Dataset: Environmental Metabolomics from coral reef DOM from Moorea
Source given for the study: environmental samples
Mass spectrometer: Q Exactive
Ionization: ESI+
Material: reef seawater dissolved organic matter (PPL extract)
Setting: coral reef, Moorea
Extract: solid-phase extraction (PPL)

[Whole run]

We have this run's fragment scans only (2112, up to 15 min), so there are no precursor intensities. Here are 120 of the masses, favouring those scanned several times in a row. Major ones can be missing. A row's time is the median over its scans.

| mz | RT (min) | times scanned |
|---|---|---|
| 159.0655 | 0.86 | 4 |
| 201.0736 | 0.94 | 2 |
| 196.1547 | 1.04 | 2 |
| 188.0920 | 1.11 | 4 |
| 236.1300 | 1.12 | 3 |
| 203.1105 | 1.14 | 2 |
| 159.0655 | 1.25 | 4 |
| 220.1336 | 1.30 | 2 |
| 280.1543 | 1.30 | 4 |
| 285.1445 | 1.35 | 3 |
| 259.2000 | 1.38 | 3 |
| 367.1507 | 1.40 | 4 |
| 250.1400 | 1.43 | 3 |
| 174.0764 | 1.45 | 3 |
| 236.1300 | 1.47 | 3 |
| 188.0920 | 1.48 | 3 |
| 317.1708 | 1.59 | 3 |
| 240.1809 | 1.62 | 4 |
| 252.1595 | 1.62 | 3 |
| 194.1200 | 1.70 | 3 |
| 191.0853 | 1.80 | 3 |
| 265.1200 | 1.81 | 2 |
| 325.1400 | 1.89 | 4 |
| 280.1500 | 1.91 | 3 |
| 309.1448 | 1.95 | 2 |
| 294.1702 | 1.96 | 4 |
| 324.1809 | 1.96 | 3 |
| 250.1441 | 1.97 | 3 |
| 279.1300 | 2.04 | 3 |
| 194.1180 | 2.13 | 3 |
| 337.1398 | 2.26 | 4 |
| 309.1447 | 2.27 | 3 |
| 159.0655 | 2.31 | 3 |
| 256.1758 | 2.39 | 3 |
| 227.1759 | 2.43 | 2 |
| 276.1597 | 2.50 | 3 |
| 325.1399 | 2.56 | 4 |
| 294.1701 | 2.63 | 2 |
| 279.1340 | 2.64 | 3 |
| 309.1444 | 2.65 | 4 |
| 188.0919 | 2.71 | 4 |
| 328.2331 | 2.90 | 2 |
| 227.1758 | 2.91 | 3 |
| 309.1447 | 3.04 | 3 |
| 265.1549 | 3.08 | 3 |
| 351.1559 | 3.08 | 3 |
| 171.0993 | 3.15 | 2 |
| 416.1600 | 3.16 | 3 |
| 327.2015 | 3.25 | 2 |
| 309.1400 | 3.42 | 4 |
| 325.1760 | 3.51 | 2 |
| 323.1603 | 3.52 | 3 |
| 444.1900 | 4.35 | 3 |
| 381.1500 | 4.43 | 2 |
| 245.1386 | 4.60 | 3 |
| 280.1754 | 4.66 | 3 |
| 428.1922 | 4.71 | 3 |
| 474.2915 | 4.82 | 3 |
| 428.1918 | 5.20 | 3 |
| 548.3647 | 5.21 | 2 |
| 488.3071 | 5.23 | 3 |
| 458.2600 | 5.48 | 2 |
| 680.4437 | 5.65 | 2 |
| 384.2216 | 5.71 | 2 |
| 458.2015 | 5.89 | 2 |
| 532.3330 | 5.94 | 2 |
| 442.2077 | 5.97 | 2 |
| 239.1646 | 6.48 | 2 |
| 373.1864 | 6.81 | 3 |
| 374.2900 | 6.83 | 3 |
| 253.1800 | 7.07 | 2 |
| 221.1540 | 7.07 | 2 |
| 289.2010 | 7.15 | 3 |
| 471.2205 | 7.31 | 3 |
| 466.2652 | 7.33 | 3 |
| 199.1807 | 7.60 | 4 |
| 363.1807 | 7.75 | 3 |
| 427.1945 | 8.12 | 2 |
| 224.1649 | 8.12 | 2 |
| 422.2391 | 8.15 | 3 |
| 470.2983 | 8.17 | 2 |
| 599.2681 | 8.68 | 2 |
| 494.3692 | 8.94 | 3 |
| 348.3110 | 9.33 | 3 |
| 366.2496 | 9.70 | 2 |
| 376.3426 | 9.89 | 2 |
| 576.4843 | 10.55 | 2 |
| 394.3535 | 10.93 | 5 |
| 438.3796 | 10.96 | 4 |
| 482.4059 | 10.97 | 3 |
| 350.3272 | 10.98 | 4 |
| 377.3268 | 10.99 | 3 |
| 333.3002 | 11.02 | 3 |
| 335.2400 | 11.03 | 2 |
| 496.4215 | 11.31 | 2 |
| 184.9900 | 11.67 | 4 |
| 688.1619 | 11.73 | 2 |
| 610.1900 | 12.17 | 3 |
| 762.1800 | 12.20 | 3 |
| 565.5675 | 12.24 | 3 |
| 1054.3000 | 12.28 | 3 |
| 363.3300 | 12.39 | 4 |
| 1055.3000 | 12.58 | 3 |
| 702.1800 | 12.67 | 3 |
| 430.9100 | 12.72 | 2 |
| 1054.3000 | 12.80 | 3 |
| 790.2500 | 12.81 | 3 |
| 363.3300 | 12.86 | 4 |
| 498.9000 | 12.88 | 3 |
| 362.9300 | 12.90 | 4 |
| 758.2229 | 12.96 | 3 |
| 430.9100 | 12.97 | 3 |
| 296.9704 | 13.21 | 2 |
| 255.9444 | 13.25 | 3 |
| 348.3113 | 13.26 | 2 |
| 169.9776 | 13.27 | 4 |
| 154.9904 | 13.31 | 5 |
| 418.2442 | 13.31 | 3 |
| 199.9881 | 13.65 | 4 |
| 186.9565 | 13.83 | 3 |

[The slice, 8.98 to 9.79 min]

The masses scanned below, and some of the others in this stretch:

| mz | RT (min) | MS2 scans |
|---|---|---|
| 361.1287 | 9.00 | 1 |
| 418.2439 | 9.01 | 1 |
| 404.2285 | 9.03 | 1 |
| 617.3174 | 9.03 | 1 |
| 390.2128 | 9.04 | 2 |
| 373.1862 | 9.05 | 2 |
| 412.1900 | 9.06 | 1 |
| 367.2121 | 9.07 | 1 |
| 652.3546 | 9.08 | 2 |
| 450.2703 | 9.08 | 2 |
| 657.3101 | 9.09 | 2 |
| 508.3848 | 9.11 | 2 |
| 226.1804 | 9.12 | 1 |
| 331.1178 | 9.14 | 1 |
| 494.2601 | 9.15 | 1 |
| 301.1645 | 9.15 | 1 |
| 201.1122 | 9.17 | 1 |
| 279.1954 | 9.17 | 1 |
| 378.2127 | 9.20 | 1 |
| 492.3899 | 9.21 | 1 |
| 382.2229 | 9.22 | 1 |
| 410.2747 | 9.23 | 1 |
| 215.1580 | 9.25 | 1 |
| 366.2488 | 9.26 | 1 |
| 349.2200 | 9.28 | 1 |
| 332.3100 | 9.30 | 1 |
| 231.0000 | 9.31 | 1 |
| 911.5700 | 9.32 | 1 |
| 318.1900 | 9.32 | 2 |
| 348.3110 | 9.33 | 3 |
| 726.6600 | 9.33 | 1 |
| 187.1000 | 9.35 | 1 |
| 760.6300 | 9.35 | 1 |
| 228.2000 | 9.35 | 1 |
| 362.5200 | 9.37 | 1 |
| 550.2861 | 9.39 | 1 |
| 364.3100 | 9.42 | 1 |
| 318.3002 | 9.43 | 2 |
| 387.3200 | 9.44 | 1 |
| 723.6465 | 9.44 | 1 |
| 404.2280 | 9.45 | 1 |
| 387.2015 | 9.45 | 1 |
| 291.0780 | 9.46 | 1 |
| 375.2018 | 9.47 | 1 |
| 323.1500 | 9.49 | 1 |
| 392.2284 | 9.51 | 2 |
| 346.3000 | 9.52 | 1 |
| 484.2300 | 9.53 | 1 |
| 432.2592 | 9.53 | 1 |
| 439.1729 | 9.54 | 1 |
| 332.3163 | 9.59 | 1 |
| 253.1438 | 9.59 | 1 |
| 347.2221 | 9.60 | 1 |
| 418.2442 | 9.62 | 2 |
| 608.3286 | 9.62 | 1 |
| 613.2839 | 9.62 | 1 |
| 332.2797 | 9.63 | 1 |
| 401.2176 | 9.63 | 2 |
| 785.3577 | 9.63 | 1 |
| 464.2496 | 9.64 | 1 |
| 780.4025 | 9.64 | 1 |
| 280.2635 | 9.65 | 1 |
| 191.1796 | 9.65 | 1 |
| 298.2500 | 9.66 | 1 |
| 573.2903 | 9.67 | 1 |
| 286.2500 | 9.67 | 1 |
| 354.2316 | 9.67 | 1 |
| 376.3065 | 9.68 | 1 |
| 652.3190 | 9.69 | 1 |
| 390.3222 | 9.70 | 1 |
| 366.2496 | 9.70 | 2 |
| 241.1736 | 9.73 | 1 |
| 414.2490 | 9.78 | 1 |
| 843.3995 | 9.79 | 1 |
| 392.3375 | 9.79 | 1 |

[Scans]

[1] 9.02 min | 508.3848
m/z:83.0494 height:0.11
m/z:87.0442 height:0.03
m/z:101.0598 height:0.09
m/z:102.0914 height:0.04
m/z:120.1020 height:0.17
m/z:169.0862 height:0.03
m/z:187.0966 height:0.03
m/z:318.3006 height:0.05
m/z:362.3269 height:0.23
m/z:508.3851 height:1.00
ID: Losses from the precursor: C6H10O4 to 362.3269. Formula candidates: C26H54NO8+ 0.84. Under C26H54NO8+: assigned product ions: 362.3269 C20H44NO4+, 318.3006 C18H40NO3+, 187.0966 C9H15O4+, 169.0862 C9H13O3+, 101.0598 C5H9O2+, 87.0442 C4H7O2+, 83.0494 C5H7O+.

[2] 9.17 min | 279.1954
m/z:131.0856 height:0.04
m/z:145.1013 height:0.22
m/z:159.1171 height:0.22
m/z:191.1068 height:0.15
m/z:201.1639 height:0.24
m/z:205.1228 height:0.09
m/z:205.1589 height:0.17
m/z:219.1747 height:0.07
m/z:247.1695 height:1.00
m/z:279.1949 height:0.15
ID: Composition C17H27O3+; not identified further. Confidence 1.00.
Peak formulas, by exact mass:
- 279.1949: precursor
- 247.1695: C16H23O2+
- 219.1747: C15H23O+
- 205.1589: C14H21O+
- 205.1228: C13H17O2+
- 201.1639: C15H21+
- 191.1068: C12H15O2+
- 159.1171: C12H15+
- 145.1013: C11H13+
- 131.0856: C10H11+

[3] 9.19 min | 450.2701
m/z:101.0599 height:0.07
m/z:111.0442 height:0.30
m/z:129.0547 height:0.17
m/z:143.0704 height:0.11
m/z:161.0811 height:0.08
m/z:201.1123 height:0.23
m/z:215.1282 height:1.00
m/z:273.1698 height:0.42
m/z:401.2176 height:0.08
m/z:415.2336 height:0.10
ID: C21H40NO9+; most likely C21H36O9 as [M+NH4]+. No structure assigned. Confidence 0.99.
Peak formulas, by exact mass:
- 415.2336: C21H35O8+
- 401.2176: C20H33O8+
- 273.1698: C14H25O5+
- 215.1282: C11H19O4+
- 201.1123: C10H17O4+
- 161.0811: C7H13O4+
- 143.0704: C7H11O3+
- 129.0547: C6H9O3+
- 111.0442: C6H7O2+
- 101.0599: C5H9O2+

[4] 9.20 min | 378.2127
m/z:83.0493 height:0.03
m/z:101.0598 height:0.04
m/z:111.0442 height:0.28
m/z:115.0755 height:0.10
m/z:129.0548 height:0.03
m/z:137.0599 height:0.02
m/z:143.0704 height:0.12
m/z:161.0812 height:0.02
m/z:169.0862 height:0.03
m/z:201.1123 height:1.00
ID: C17H32NO8+; most likely C17H28O8 as [M+NH4]+. No structure assigned. Confidence 1.00.
Peak formulas, by exact mass:
- 201.1123: C10H17O4+
- 143.0704: C7H11O3+
- 115.0755: C6H11O2+
- 111.0442: C6H7O2+
- 101.0598: C5H9O2+

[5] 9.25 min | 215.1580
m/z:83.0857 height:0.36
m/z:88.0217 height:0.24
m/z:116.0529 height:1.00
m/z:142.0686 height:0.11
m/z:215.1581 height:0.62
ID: C11H23N2S+; most likely C11H22N2S as [M+H]+. No structure assigned. Confidence 0.95.
Peak formulas, by exact mass:
- 215.1581: precursor
- 142.0686: C7H12NS+
- 116.0529: C5H10NS+
- 88.0217: C3H6NS+
- 83.0857: C6H11+

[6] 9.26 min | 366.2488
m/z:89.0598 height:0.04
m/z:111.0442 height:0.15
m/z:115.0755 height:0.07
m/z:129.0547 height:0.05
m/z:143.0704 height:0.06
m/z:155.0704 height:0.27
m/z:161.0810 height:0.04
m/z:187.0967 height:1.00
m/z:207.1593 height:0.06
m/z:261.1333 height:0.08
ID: C17H36NO7+; most likely C17H32O7 as [M+NH4]+. No structure assigned. Confidence 0.99.
Chance of each structure for C17H32O7 [M+NH4]+:
- 0.15 CCCCOCCOCCOCCOC(=O)CCCCC(=O)OC (in silico)
- 0.85 other
Peak formulas, by exact mass:
- 207.1593: C10H23O4+
- 187.0967: C9H15O4+
- 161.0810: C7H13O4+
- 155.0704: C8H11O3+
- 143.0704: C7H11O3+
- 129.0547: C6H9O3+
- 115.0755: C6H11O2+
- 111.0442: C6H7O2+
- 89.0598: C4H9O2+

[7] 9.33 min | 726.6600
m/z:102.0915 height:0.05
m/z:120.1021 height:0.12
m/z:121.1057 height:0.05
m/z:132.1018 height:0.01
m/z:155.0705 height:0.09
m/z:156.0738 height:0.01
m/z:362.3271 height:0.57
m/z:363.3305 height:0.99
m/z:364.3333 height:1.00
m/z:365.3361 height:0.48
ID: By mass alone: 155.0705 C8H11O3+, 120.1021 C5H14NO2+, 102.0915 C5H12NO+.

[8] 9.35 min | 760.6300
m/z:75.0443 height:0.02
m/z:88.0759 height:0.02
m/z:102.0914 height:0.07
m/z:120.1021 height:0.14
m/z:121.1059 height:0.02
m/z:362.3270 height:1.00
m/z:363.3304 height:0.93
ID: By mass alone: 120.1021 C5H14NO2+, 102.0914 C5H12NO+.

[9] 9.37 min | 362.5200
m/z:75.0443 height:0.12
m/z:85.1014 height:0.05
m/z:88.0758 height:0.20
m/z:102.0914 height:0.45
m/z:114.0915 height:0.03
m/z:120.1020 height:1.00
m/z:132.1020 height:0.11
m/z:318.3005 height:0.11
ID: By mass alone: 132.1020 C6H14NO2+, 120.1020 C5H14NO2+, 102.0914 C5H12NO+, 88.0758 C4H10NO+, 75.0443 C3H7O2+.

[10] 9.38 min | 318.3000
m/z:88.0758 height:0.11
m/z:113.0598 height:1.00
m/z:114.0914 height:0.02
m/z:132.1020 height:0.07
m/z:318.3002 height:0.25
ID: C18H40NO3+; most likely C18H39NO3 as [M+H]+. No structure assigned. A better scan would help confirm this. Confidence 0.79.
Peak formulas, by exact mass:
- 318.3002: precursor
- 132.1020: C6H14NO2+
- 113.0598: C6H9O2+
- 88.0758: C4H10NO+

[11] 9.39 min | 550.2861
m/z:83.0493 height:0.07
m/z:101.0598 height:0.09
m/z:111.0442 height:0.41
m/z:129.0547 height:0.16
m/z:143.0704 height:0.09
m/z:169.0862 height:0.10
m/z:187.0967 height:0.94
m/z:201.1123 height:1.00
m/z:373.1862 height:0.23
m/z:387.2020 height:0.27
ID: C25H44NO12+; most likely C25H40O12 as [M+NH4]+. No structure assigned. Confidence 0.99. Class: Carboxylic acids and derivatives.
Peak formulas, by exact mass:
- 387.2020: C19H31O8+
- 373.1862: C18H29O8+
- 201.1123: C10H17O4+
- 187.0967: C9H15O4+
- 169.0862: C9H13O3+
- 143.0704: C7H11O3+
- 129.0547: C6H9O3+
- 111.0442: C6H7O2+
- 101.0598: C5H9O2+
- 83.0493: C5H7O+

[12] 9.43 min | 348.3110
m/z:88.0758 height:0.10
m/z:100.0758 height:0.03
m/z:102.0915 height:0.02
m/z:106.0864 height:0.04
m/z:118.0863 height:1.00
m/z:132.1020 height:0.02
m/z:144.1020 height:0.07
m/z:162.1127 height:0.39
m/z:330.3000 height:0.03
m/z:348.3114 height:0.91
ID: Composition C19H42NO4+; not identified further. Confidence 1.00. Class: Organooxygen compounds.
Peak formulas, by exact mass:
- 348.3114: precursor
- 162.1127: C7H16NO3+
- 144.1020: C7H14NO2+
- 118.0863: C5H12NO2+
- 106.0864: C4H12NO2+
- 88.0758: C4H10NO+

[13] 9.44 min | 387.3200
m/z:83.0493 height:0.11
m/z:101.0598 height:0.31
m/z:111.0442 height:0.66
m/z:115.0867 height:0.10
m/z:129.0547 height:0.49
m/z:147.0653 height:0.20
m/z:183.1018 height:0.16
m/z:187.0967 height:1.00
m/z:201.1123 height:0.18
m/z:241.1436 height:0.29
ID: By mass alone: 147.0653 C6H11O4+, 129.0547 C6H9O3+, 115.0867 C5H11N2O+, 111.0442 C6H7O2+, 101.0598 C5H9O2+, 83.0493 C5H7O+.

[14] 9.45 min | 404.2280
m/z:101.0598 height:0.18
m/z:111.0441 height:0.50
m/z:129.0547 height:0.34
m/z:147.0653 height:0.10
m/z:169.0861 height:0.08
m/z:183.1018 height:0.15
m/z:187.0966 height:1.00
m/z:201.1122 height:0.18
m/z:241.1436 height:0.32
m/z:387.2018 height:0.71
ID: C19H34NO8+; most likely C19H30O8 as [M+NH4]+. No structure assigned. Confidence 1.00.
Peak formulas, by exact mass:
- 387.2018: C19H31O8+
- 241.1436: C13H21O4+
- 201.1122: C10H17O4+
- 187.0966: C9H15O4+
- 183.1018: C10H15O3+
- 169.0861: C9H13O3+
- 147.0653: C6H11O4+
- 129.0547: C6H9O3+
- 111.0441: C6H7O2+
- 101.0598: C5H9O2+

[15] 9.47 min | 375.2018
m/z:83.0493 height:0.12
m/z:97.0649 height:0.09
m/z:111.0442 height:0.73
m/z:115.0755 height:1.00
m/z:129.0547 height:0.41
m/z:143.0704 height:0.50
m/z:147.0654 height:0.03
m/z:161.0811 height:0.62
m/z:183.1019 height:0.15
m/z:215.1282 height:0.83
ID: Composition C18H31O8+; not identified further. Confidence 1.00.
Peak formulas, by exact mass:
- 215.1282: C11H19O4+
- 183.1019: C10H15O3+
- 161.0811: C7H13O4+
- 143.0704: C7H11O3+
- 129.0547: C6H9O3+
- 115.0755: C6H11O2+
- 111.0442: C6H7O2+
- 97.0649: C6H9O+
- 83.0493: C5H7O+

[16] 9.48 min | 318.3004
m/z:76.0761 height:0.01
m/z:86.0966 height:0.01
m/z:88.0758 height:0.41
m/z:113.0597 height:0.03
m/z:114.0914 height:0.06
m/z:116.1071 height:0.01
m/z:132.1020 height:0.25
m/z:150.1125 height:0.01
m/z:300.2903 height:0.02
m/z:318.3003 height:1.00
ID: Composition C18H40NO3+; not identified further. Confidence 1.00. Class: Organooxygen compounds.
Peak formulas, by exact mass:
- 318.3003: precursor
- 300.2903: C18H38NO2+
- 132.1020: C6H14NO2+
- 114.0914: C6H12NO+
- 113.0597: C6H9O2+
- 88.0758: C4H10NO+

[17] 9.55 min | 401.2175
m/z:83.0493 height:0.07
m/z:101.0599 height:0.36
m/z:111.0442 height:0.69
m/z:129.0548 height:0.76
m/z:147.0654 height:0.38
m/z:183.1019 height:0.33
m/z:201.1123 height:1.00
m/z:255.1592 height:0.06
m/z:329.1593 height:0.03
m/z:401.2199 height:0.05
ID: Composition C20H33O8+; not identified further. Confidence 1.00. Class: Carboxylic acids and derivatives.
Peak formulas, by exact mass:
- 401.2199: precursor
- 255.1592: C14H23O4+
- 201.1123: C10H17O4+
- 183.1019: C10H15O3+
- 147.0654: C6H11O4+
- 129.0548: C6H9O3+
- 111.0442: C6H7O2+
- 101.0599: C5H9O2+
- 83.0493: C5H7O+

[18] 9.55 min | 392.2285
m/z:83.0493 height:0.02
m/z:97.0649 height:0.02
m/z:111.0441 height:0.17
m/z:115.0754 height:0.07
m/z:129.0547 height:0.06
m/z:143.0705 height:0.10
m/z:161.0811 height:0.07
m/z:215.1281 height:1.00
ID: C18H34NO8+; most likely C18H30O8 as [M+NH4]+. No structure assigned. Confidence 0.98.
Chance of each structure for C18H30O8 [M+NH4]+:
- 0.27 COC(=O)CCCCC(=O)OCCCCOC(=O)CCCCC(=O)OC
- 0.73 other
Peak formulas, by exact mass:
- 215.1281: C11H19O4+
- 161.0811: C7H13O4+
- 143.0705: C7H11O3+
- 129.0547: C6H9O3+
- 115.0754: C6H11O2+
- 111.0441: C6H7O2+

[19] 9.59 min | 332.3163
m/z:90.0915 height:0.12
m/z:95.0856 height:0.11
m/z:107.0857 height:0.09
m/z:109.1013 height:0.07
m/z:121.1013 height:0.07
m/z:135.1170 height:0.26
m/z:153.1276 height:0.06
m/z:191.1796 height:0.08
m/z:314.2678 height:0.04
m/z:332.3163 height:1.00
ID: Formula candidates: C19H42NO3+ 0.61. Under C19H42NO3+: fragments: 153.1276 C10H17O+, 135.1170 C10H15+, 121.1013 C9H13+, 109.1013 C8H13+, 107.0857 C8H11+, 95.0856 C7H11+, 90.0915 C4H12NO+.

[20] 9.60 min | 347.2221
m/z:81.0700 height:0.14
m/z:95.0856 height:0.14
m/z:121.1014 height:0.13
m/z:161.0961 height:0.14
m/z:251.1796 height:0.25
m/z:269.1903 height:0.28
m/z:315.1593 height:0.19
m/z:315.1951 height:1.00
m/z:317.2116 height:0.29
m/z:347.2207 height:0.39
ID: C21H31O4+; most likely C21H30O4 as [M+H]+. No structure assigned. Confidence 0.92.
Peak formulas, by exact mass:
- 347.2207: precursor
- 317.2116: C20H29O3+
- 315.1951: C20H27O3+
- 269.1903: C19H25O+
- 251.1796: C19H23+
- 161.0961: C11H13O+
- 121.1014: C9H13+
- 95.0856: C7H11+
- 81.0700: C6H9+

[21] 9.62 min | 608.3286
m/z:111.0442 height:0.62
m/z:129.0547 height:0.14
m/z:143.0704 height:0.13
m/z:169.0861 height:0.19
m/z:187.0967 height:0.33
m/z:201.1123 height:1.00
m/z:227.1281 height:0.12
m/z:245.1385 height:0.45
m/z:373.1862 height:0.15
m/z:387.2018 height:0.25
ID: C28H50NO13+; most likely C28H46O13 as [M+NH4]+. No structure assigned. Confidence 0.99.
Peak formulas, by exact mass:
- 387.2018: C19H31O8+
- 373.1862: C18H29O8+
- 245.1385: C12H21O5+
- 227.1281: C12H19O4+
- 201.1123: C10H17O4+
- 187.0967: C9H15O4+
- 169.0861: C9H13O3+
- 143.0704: C7H11O3+
- 129.0547: C6H9O3+
- 111.0442: C6H7O2+

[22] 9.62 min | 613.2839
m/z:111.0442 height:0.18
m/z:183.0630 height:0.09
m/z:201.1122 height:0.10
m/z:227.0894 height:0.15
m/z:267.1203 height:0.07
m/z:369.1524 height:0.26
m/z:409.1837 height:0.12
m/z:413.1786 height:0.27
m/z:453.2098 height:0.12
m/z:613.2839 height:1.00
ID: Appears at about the same time as scan 21, and together they fit one molecule, C28H46O13, as [M+NH4]+ there and [M+Na]+ here. That would make the ion C28H46NaO13+.
Peak formulas, by exact mass:
- 613.2839: precursor
- 453.2098: C21H34NaO9+
- 413.1786: C18H30NaO9+
- 409.1837: C19H30NaO8+
- 369.1524: C16H26NaO8+
- 267.1203: C12H20NaO5+
- 227.0894: C9H16NaO5+
- 201.1122: C10H17O4+
- 183.0630: C7H12NaO4+
- 111.0442: C6H7O2+

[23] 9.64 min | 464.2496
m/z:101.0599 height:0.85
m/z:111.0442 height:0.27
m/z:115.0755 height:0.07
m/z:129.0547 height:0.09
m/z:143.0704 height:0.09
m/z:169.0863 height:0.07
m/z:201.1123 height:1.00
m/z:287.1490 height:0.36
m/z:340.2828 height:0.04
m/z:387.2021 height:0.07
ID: C21H38NO10+; most likely C21H34O10 as [M+NH4]+. No structure assigned. Another ion of the same compound would help confirm this. Confidence 0.88.
Peak formulas, by exact mass:
- 387.2021: C19H31O8+
- 287.1490: C14H23O6+
- 201.1123: C10H17O4+
- 169.0863: C9H13O3+
- 143.0704: C7H11O3+
- 129.0547: C6H9O3+
- 115.0755: C6H11O2+
- 111.0442: C6H7O2+
- 101.0599: C5H9O2+

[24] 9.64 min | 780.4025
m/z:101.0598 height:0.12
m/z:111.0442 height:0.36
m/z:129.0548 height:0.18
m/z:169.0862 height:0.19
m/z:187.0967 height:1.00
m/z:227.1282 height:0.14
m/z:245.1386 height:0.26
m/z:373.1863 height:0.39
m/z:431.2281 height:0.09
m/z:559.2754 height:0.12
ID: C36H62NO17+; most likely C36H58O17 as [M+NH4]+. No structure assigned. Confidence 0.75.
Peak formulas, by exact mass:
- 559.2754: C27H43O12+
- 431.2281: C21H35O9+
- 373.1863: C18H29O8+
- 245.1386: C12H21O5+
- 227.1282: C12H19O4+
- 187.0967: C9H15O4+
- 169.0862: C9H13O3+
- 129.0548: C6H9O3+
- 111.0442: C6H7O2+
- 101.0598: C5H9O2+

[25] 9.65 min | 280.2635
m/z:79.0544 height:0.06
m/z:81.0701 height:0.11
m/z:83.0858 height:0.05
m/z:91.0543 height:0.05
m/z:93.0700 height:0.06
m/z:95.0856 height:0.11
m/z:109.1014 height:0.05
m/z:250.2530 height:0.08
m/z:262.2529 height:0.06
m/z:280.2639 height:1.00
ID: Composition C18H34NO+; not identified further. Confidence 0.98.
Peak formulas, by exact mass:
- 280.2639: precursor
- 262.2529: C18H32N+
- 250.2530: C17H32N+
- 109.1014: C8H13+
- 95.0856: C7H11+
- 93.0700: C7H9+
- 91.0543: C7H7+
- 83.0858: C6H11+
- 81.0701: C6H9+
- 79.0544: C6H7+

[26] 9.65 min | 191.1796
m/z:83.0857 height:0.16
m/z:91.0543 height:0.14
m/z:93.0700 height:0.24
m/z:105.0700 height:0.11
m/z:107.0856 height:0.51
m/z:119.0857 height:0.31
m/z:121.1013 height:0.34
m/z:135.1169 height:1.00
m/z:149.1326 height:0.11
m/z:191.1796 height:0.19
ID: Composition C14H23+; not identified further. May be an in-source fragment. Confidence 1.00.
Peak formulas, by exact mass:
- 191.1796: precursor
- 149.1326: C11H17+
- 135.1169: C10H15+
- 121.1013: C9H13+
- 119.0857: C9H11+
- 107.0856: C8H11+
- 105.0700: C8H9+
- 93.0700: C7H9+
- 91.0543: C7H7+
- 83.0857: C6H11+

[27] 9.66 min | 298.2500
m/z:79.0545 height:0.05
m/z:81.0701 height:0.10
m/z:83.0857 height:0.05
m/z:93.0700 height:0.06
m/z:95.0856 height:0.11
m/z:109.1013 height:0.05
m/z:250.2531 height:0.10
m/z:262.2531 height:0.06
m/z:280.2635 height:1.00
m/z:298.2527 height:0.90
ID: By mass alone: 109.1013 C8H13+, 95.0856 C7H11+, 93.0700 C7H9+, 83.0857 C6H11+, 81.0701 C6H9+, 79.0545 C6H7+.

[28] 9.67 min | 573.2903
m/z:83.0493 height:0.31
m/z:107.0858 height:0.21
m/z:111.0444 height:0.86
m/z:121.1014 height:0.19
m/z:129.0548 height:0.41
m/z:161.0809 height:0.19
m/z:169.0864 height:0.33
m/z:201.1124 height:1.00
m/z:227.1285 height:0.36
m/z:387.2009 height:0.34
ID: Comes out with scan 21, and together they fit one molecule, C28H46O13, as [M+NH4]+ there and [M+H-H2O]+ here. Without that clue: By mass alone: 169.0864 C9H13O3+, 161.0809 C7H13O4+, 129.0548 C6H9O3+, 121.1014 C9H13+, 111.0444 C6H7O2+, 107.0858 C8H11+, 83.0493 C5H7O+. Formula candidates: C28H45O12+ 0.44.

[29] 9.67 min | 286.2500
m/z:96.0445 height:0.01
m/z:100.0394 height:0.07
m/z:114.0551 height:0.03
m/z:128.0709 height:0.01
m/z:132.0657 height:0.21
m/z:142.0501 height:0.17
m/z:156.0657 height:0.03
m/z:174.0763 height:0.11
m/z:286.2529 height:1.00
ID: By mass alone: 114.0551 C5H8NO2+, 100.0394 C4H6NO2+.

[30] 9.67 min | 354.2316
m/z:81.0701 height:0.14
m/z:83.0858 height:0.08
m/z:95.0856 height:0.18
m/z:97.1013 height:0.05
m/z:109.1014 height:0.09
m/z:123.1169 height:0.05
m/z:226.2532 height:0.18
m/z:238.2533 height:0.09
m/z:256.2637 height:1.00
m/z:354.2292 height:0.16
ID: C16H36NO5S+; most likely C16H35NO5S as [M+H]+. No structure assigned. Confidence 0.95.
Peak formulas, by exact mass:
- 354.2292: precursor
- 256.2637: C16H34NO+
- 226.2532: C15H32N+
- 123.1169: C9H15+
- 109.1014: C8H13+
- 97.1013: C7H13+
- 95.0856: C7H11+
- 83.0858: C6H11+
- 81.0701: C6H9+

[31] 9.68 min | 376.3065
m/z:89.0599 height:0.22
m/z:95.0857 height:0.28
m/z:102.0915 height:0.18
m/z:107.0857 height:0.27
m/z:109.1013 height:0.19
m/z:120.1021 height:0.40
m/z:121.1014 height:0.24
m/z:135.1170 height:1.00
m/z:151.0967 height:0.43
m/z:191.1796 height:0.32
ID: Best ion formula, uncertain: C20H42NO5+. Confidence 0.72.
Peak formulas, by exact mass:
- 191.1796: C14H23+
- 151.0967: C6H15O4+
- 135.1170: C10H15+
- 121.1014: C9H13+
- 109.1013: C8H13+
- 107.0857: C8H11+
- 95.0857: C7H11+

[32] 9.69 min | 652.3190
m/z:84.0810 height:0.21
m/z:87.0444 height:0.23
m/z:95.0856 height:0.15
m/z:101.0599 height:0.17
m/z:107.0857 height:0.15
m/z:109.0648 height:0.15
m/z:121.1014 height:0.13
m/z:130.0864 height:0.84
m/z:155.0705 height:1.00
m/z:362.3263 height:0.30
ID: Composition C29H50NO15+; not identified further. Confidence 0.97. Class: Carboxylic acids and derivatives.
Peak formulas, by exact mass:
- 362.3263: C20H44NO4+
- 155.0705: C8H11O3+
- 121.1014: C9H13+
- 109.0648: C7H9O+
- 107.0857: C8H11+
- 101.0599: C5H9O2+
- 95.0856: C7H11+
- 87.0444: C4H7O2+

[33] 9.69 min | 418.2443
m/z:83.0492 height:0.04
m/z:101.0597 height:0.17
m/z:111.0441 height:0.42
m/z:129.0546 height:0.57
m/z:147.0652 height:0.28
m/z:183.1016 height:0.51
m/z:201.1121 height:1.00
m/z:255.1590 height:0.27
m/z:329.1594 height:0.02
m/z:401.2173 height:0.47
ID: Composition C20H36NO8+; not identified further. Confidence 1.00.
Peak formulas, by exact mass:
- 401.2173: C20H33O8+
- 255.1590: C14H23O4+
- 201.1121: C10H17O4+
- 183.1016: C10H15O3+
- 147.0652: C6H11O4+
- 129.0546: C6H9O3+
- 111.0441: C6H7O2+
- 101.0597: C5H9O2+

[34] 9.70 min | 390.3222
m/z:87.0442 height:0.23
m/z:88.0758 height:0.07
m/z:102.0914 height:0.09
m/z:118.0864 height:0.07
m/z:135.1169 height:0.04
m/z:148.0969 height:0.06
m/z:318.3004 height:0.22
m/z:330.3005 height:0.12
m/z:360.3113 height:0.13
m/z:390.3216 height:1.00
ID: Composition C21H44NO5+; not identified further. Confidence 0.98.
Peak formulas, by exact mass:
- 390.3216: precursor
- 360.3113: C20H42NO4+
- 330.3005: C19H40NO3+
- 318.3004: C18H40NO3+
- 148.0969: C6H14NO3+
- 135.1169: C10H15+
- 118.0864: C5H12NO2+
- 102.0914: C5H12NO+
- 88.0758: C4H10NO+
- 87.0442: C4H7O2+

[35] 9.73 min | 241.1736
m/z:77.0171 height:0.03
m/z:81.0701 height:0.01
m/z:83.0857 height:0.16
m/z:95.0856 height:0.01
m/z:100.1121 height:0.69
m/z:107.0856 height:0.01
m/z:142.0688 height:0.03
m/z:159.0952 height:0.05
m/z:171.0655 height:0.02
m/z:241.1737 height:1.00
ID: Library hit: N,N'-Dicyclohexylthiourea; C13H24N2S; [M+H]+; C1CCCCC1NC(=S)NC1CCCCC1.
Peak formulas, by exact mass:
- 241.1737: precursor
- 159.0952: C7H15N2S+ (*NC(=S)NC1CCCCC1)
- 142.0688: C7H12NS+ (*C(=S)NC1CCCCC1)
- 100.1121: C6H14N+ (*NC1CCCCC1)
- 83.0857: C6H11+ (*C1CCCCC1)

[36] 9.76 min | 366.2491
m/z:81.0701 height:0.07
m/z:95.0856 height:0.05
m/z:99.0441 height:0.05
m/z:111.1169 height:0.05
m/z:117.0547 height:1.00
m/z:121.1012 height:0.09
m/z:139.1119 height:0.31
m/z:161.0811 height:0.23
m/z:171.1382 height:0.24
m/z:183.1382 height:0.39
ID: C17H36NO7+; most likely C17H32O7 as [M+NH4]+. No structure assigned. Confidence 0.97. Class: Carboxylic acids and derivatives.
Peak formulas, by exact mass:
- 183.1382: C11H19O2+
- 171.1382: C10H19O2+
- 161.0811: C7H13O4+
- 139.1119: C9H15O+
- 121.1012: C9H13+
- 117.0547: C5H9O3+
- 111.1169: C8H15+
- 99.0441: C5H7O2+
- 95.0856: C7H11+
- 81.0701: C6H9+

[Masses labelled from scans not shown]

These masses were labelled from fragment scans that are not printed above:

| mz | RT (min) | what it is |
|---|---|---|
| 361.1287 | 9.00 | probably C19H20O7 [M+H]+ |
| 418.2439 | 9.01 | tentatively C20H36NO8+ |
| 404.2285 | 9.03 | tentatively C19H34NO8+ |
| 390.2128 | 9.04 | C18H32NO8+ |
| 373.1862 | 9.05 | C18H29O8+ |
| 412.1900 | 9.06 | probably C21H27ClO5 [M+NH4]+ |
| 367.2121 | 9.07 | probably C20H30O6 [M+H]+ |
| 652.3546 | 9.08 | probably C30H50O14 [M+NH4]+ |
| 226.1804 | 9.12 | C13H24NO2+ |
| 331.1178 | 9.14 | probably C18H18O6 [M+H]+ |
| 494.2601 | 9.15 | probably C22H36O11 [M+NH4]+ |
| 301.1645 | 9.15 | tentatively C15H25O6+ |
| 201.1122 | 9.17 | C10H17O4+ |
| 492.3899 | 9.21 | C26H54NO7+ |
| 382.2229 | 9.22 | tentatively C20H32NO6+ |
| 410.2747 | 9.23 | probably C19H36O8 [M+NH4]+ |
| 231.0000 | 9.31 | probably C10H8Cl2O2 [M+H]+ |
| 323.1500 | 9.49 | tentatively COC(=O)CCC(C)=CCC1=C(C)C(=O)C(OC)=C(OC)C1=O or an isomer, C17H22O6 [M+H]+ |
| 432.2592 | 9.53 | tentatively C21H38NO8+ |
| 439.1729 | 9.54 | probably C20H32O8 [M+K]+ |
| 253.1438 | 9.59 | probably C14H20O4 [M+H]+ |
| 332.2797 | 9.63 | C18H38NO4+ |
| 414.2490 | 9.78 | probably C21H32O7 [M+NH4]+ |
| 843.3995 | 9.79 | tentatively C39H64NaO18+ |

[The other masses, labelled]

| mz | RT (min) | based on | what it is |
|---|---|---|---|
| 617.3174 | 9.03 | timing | probably [M+H-H2O]+ of the molecule that gives 652.3546 (C30H50O14) |
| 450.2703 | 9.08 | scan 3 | probably C21H36O9 [M+NH4]+ |
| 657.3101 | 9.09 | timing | probably [M+Na]+ of the molecule that gives 652.3546 (C30H50O14) |
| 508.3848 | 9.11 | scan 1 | not assigned |
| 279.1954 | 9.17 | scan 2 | C17H27O3+ |
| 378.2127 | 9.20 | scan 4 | probably C17H28O8 [M+NH4]+ |
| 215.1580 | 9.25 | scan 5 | probably C11H22N2S [M+H]+ |
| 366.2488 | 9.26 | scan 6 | probably C17H32O7 [M+NH4]+ |
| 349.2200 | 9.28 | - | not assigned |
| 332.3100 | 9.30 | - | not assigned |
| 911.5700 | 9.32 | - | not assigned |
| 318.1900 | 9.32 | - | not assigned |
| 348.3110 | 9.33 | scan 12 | C19H42NO4+ |
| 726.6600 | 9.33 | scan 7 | not assigned |
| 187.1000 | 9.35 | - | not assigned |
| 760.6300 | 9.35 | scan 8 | not assigned |
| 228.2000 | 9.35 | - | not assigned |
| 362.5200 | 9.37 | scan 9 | not assigned |
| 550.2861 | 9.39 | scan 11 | probably C25H40O12 [M+NH4]+ |
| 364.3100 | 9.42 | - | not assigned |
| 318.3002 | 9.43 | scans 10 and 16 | probably C18H39NO3 [M+H]+ |
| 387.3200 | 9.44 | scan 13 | not assigned |
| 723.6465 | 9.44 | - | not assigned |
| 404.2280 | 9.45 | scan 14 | probably C19H30O8 [M+NH4]+ |
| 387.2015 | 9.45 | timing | probably [M+H]+ of the molecule that gives 404.2280 (C19H30O8) |
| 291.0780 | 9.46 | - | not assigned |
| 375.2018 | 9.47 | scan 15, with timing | probably [M+H]+ of the molecule that gives 392.2284 (C18H30O8) |
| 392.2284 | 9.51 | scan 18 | probably C18H30O8 [M+NH4]+ |
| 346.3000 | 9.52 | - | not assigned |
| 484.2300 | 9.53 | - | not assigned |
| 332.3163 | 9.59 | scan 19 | not assigned |
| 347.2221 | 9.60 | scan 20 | probably C21H30O4 [M+H]+ |
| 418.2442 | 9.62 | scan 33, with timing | probably [M+NH4]+ of the molecule that gives 439.1729 (C20H32O8) |
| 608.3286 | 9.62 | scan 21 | probably C28H46O13 [M+NH4]+ |
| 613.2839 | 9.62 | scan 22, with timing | probably [M+Na]+ of the molecule that gives 608.3286 (C28H46O13) |
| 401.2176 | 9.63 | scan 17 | C20H33O8+ |
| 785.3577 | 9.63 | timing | probably [M+Na]+ of the molecule that gives 780.4025 (C36H58O17) |
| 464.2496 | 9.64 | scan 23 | probably C21H34O10 [M+NH4]+ |
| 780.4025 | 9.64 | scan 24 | probably C36H58O17 [M+NH4]+ |
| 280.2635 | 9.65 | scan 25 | C18H34NO+ |
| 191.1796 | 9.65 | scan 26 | C14H23+ |
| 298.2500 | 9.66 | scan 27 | not assigned |
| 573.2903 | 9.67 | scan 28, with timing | probably [M+H-H2O]+ of the molecule that gives 608.3286 (C28H46O13) |
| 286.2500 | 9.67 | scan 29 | not assigned |
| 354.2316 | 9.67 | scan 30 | probably C16H35NO5S [M+H]+ |
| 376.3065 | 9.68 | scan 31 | tentatively C20H42NO5+ |
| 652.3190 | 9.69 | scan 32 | C29H50NO15+ |
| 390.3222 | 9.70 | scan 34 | C21H44NO5+ |
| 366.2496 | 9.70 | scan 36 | probably C17H32O7 [M+NH4]+ |
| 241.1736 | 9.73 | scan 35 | putatively N,N'-Dicyclohexylthiourea, C13H24N2S [M+H]+, usually a lab contaminant |
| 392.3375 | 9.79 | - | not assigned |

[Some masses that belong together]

- At 9.08 min, 3 masses probably come from one molecule, C30H50O14: 652.3546 [M+NH4]+, 657.3101 [M+Na]+ and 617.3174 [M+H-H2O]+.
- At 9.45 min, 2 masses probably come from one molecule, C19H30O8: 404.2280 [M+NH4]+ and 387.2015 [M+H]+.
- At 9.51 min, 2 masses probably come from one molecule, C18H30O8: 392.2284 [M+NH4]+ and 375.2018 [M+H]+.
- At 9.54 min, 2 masses probably come from one molecule, C20H32O8: 439.1729 [M+K]+ and 418.2442 [M+NH4]+.
- At 9.62 min, 3 masses probably come from one molecule, C28H46O13: 608.3286 [M+NH4]+, 613.2839 [M+Na]+ and 573.2903 [M+H-H2O]+.
- At 9.64 min, 2 masses probably come from one molecule, C36H58O17: 780.4025 [M+NH4]+ and 785.3577 [M+Na]+.